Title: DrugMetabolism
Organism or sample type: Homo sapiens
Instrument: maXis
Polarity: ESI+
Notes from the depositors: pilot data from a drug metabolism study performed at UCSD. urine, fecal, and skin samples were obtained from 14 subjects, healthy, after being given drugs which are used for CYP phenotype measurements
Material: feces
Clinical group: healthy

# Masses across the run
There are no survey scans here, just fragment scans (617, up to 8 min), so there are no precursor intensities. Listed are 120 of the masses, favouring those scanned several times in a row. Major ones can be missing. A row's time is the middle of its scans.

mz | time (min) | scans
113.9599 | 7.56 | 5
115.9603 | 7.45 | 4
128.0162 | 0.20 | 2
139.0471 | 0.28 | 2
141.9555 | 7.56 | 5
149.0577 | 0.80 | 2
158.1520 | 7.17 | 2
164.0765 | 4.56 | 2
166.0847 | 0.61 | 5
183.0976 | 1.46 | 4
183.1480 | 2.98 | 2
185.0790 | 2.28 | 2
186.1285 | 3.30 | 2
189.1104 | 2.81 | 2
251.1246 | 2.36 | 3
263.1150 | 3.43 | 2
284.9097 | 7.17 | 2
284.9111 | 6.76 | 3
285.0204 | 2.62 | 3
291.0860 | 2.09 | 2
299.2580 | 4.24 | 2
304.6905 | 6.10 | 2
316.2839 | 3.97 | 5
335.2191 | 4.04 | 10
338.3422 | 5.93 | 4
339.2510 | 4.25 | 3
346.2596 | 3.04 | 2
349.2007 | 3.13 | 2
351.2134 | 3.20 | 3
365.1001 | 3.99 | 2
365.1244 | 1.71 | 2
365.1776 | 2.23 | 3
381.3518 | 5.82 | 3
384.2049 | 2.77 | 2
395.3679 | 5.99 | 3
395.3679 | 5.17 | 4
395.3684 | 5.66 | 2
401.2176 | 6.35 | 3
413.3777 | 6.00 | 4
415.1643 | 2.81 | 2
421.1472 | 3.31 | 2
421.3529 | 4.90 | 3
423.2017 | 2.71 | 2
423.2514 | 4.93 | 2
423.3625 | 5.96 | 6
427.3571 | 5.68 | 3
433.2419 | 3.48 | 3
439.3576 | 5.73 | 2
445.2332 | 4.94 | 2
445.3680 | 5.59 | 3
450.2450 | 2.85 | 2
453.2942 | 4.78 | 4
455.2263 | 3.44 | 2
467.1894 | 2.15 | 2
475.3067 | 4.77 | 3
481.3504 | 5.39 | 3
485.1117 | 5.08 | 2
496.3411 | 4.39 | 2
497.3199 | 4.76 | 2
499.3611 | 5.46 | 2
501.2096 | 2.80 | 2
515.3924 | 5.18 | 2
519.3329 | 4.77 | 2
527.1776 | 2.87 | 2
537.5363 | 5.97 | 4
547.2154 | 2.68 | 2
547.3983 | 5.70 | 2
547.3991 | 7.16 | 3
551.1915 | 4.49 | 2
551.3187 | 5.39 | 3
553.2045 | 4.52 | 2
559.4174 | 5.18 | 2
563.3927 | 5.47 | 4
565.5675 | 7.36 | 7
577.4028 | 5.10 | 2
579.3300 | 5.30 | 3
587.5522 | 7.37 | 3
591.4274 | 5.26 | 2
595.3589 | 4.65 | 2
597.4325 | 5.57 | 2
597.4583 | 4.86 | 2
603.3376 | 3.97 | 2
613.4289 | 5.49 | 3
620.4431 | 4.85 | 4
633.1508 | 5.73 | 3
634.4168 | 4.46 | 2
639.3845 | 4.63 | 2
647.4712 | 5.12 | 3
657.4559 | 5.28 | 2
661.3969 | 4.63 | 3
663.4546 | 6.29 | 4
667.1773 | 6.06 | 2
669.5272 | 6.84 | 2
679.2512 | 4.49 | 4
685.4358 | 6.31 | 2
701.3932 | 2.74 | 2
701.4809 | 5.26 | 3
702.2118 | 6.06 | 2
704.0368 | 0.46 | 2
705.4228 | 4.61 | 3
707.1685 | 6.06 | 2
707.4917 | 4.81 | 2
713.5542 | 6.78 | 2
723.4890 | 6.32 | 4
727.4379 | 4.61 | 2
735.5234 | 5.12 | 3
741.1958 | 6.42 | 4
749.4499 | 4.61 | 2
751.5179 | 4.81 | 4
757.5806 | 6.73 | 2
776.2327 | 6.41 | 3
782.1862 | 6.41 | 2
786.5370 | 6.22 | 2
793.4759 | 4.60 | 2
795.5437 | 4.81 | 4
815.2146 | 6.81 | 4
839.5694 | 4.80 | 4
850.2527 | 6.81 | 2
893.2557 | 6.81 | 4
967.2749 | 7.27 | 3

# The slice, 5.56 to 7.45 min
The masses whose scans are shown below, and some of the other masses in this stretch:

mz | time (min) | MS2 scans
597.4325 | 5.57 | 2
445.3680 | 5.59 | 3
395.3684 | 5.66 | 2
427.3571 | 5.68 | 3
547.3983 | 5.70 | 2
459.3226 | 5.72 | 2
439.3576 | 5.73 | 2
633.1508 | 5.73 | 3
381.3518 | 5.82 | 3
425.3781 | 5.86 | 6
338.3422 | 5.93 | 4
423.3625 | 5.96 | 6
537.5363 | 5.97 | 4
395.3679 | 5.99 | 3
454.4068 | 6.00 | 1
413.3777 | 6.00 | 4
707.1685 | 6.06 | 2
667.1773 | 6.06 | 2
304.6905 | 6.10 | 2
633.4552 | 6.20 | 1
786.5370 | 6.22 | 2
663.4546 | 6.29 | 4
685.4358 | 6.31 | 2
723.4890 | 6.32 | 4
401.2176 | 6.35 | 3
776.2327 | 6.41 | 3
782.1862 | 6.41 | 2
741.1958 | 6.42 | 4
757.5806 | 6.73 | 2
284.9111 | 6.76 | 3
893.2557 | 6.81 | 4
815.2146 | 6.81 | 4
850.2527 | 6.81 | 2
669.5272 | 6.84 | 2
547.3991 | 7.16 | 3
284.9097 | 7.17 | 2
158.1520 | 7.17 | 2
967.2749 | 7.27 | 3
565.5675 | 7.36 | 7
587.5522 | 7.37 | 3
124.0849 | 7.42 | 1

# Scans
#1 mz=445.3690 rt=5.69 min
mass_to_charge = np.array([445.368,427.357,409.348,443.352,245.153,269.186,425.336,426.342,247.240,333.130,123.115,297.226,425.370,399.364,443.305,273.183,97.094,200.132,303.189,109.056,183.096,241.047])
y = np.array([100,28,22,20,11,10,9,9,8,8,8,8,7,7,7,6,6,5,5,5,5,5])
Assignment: Tentative composition C29H49O3+.

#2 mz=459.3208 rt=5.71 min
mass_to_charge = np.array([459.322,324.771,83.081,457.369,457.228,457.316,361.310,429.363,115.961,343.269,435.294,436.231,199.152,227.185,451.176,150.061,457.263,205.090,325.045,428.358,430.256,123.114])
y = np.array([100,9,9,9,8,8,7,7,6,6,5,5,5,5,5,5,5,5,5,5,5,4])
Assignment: Tentative composition C30H44NaO2+. Another ion of the same compound would help confirm this.

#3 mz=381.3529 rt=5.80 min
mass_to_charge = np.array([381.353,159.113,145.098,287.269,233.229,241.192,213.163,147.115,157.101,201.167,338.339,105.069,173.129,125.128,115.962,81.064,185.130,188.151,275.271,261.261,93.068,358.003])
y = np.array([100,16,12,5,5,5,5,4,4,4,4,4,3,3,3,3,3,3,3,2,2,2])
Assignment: Tentative composition C28H45+. This scan alone may not settle the call.

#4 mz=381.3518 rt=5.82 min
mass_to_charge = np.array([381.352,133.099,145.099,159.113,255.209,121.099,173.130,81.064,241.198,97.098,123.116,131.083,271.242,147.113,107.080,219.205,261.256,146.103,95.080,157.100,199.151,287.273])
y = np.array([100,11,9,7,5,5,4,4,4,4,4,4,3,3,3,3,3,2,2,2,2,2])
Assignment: Tentative composition C28H45+.

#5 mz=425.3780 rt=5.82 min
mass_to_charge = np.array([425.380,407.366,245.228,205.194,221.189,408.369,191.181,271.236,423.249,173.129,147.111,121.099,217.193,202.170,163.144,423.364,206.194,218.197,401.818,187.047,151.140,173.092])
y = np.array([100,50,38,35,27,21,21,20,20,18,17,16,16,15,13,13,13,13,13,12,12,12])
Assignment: Ion formula C30H49O+; adduct and structure open.

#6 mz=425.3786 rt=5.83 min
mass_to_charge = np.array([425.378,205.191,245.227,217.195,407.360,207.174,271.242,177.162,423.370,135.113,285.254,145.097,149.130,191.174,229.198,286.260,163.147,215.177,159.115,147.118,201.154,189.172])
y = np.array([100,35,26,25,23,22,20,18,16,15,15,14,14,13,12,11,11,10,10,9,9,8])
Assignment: Ion formula C30H49O+; adduct and structure open.

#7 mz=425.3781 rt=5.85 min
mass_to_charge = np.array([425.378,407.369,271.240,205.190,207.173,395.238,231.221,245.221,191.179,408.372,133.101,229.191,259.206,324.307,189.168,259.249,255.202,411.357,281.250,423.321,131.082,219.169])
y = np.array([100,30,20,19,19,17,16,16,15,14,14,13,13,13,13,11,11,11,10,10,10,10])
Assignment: Tentative composition C30H49O+.

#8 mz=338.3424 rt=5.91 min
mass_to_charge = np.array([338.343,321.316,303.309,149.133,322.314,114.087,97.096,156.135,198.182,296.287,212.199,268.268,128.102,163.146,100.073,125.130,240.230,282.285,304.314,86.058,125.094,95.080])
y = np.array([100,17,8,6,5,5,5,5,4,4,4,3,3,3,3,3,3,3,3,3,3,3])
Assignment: A weak lead: FA 22:1 amide, C22H43NO, [M+H]+.

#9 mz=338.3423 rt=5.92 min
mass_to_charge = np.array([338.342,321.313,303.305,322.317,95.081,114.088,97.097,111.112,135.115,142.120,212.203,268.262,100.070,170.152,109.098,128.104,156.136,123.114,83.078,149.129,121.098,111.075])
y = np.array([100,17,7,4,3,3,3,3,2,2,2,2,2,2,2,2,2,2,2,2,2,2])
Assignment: Ion formula C22H44NO+; adduct and structure open. This scan alone may not settle the call.

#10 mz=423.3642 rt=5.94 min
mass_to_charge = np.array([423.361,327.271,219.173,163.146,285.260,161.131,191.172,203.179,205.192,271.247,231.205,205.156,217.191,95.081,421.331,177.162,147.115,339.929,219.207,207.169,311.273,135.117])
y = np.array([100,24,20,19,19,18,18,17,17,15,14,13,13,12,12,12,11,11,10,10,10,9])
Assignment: Tentative composition C30H47O+. This scan alone may not settle the call.

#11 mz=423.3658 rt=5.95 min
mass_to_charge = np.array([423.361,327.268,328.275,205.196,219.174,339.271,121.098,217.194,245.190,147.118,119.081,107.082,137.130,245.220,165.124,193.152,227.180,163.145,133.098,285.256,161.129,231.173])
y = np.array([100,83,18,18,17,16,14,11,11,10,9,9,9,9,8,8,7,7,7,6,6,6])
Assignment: Ion C30H47O+, likely [M+H]+ of C30H46O; structure open.
Peaks: 147.118: C11H15+ | 205.196: C15H25+ | 217.194: C16H25+ | 219.174: C15H23O+ | 227.180: C17H23+ | 231.173: C16H23O+ | 245.190: C17H25O+ | 285.256: C21H33+ | 327.268: C23H35O+ (loss of C7H12) | 423.361: C30H47O+ (precursor)

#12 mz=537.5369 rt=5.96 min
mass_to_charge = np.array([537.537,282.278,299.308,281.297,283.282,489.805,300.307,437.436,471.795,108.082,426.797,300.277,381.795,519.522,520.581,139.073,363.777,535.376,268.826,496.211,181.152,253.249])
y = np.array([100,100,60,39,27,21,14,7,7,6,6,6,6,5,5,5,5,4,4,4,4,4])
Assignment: Ion formula C34H69N2O2+; adduct and structure open. This scan alone may not settle the call.

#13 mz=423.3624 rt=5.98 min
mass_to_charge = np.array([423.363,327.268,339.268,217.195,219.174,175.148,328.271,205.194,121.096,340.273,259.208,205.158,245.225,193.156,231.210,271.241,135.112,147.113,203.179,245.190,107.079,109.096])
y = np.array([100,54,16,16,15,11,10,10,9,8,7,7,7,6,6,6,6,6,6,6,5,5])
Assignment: Ion C30H47O+, likely [M+H]+ of C30H46O; structure open.
Peaks: 175.148: C13H19+ | 193.156: C13H21O+ | 203.179: C15H23+ | 205.158: C14H21O+ | 205.194: C15H25+ | 217.195: C16H25+ | 219.174: C15H23O+ | 231.210: C17H27+ | 245.190: C17H25O+ | 245.225: C18H29+ | 271.241: C20H31+ | 327.268: C23H35O+ (loss of C7H12) | 339.268: C24H35O+ (loss of C6H12) | 423.363: C30H47O+ (precursor)

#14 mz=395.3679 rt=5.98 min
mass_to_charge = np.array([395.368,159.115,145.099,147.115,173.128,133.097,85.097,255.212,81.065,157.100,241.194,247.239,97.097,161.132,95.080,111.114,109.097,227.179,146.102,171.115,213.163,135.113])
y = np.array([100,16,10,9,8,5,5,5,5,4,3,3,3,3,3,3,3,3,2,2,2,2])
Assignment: Tentative composition C29H47+.
Peaks: 145.099: C11H13+ | 147.115: C11H15+ | 157.100: C12H13+ | 159.115: C12H15+ | 161.132: C12H17+ | 171.115: C13H15+ | 213.163: C16H21+ | 227.179: C17H23+ | 241.194: C18H25+ | 247.239: C18H31+ | 255.212: C19H27+ | 395.368: C29H47+ (precursor)
Candidates, with the chance of each: Ikshusterol, CCC(CCC(C)C1CCC2C3C(O)C=C4CC(O)CCC4(C)C3CCC12C)C(C)C as [M+H-2H2O]+ (0.19) | Stigmast-4-ene-3,6-diol, CCC(CCC(C)C1CCC2C3CC(O)C4=CC(O)CCC4(C)C3CCC12C)C(C)C as [M+H-2H2O]+ (0.04) | CCC(CCC(C)C1CCC2C3C=CC4=CC=CCC4(C)C3CCC12C)C(C)C as [M+H]+ (0.04) | not listed (0.73)

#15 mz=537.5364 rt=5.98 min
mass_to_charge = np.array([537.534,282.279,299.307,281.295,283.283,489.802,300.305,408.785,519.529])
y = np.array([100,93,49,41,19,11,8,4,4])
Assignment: Tentatively N-[2-(hexadecanoylamino)ethyl]hexadecanamide, CCCCCCCCCCCCCCCC(=O)NCCNC(=O)CCCCCCCCCCCCCCC or a related isomer (C34H68N2O2, [M+H]+).
Peaks: 281.295: C18H37N2+ | 282.279: C18H36NO+ | 299.307: C18H39N2O+ | 537.534: C34H69N2O2+ (precursor)

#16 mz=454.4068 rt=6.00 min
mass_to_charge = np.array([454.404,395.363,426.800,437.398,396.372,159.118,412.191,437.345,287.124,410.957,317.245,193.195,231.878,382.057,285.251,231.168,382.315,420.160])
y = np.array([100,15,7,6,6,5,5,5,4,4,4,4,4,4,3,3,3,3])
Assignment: Tentative composition C31H52NO+. Another ion of the same compound would help confirm this.

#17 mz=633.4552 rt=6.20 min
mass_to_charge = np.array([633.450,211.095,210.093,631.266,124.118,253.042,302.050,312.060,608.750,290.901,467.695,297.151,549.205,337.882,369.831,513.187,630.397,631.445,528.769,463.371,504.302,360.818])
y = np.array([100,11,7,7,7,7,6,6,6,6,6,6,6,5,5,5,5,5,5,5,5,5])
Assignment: Tentative composition C39H62NaO5+. Another ion of the same compound would help confirm this.

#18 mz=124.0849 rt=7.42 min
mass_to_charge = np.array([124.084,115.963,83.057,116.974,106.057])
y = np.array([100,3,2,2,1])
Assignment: Reads as inorganic or metal-containing ion. This scan alone may not settle the call.

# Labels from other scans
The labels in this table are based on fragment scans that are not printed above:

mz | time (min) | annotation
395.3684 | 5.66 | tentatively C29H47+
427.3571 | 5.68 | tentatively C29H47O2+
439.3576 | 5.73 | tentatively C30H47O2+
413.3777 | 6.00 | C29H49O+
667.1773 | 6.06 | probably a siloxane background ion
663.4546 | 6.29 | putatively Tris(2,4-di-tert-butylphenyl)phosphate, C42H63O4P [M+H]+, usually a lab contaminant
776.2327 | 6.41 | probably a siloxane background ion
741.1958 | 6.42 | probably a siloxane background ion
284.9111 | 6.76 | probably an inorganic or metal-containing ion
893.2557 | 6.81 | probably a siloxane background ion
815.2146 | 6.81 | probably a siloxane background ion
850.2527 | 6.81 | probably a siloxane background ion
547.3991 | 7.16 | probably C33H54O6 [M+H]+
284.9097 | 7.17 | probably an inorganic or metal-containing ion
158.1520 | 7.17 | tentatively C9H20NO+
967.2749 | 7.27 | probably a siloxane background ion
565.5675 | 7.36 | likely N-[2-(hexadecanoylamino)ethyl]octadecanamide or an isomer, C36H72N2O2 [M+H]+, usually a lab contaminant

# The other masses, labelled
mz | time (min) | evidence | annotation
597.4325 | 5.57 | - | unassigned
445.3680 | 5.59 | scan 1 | tentatively C29H49O3+
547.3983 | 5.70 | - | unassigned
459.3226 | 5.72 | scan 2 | tentatively C30H44NaO2+
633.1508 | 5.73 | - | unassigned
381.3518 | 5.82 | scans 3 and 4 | tentatively C28H45+
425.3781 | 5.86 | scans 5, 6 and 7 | probably C30H49O+
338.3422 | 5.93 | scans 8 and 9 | tentatively FA 22:1 amide, C22H43NO [M+H]+, usually a lab contaminant
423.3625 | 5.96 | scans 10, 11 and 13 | probably C30H46O [M+H]+
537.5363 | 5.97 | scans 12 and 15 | tentatively N-[2-(hexadecanoylamino)ethyl]hexadecanamide or an isomer, C34H68N2O2 [M+H]+, usually a lab contaminant
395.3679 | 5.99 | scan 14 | tentatively C29H47+
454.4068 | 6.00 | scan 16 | tentatively C31H52NO+
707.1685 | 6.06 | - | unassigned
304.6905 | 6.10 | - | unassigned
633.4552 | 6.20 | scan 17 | tentatively C39H62NaO5+
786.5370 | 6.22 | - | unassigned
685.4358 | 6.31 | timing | probably [M+Na]+ of the molecule that gives 663.4546 (putatively Tris(2,4-di-tert-butylphenyl)phosphate), usually a lab contaminant
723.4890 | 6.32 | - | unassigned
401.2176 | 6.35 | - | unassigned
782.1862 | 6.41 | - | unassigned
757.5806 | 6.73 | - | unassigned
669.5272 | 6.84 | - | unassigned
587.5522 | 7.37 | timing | probably [M+Na]+ of the molecule that gives 565.5675 (likely N-[2-(hexadecanoylamino)ethyl]octadecanamide or an isomer), usually a lab contaminant
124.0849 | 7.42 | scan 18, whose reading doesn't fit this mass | unassigned

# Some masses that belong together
- At 6.29 min, 2 masses probably come from one molecule, putatively Tris(2,4-di-tert-butylphenyl)phosphate (C42H63O4P), usually a lab contaminant: 663.4546 [M+H]+ and 685.4358 [M+Na]+.
- At 7.36 min, 2 masses probably come from one molecule, likely N-[2-(hexadecanoylamino)ethyl]octadecanamide or an isomer (C36H72N2O2), usually a lab contaminant: 565.5675 [M+H]+ and 587.5522 [M+Na]+.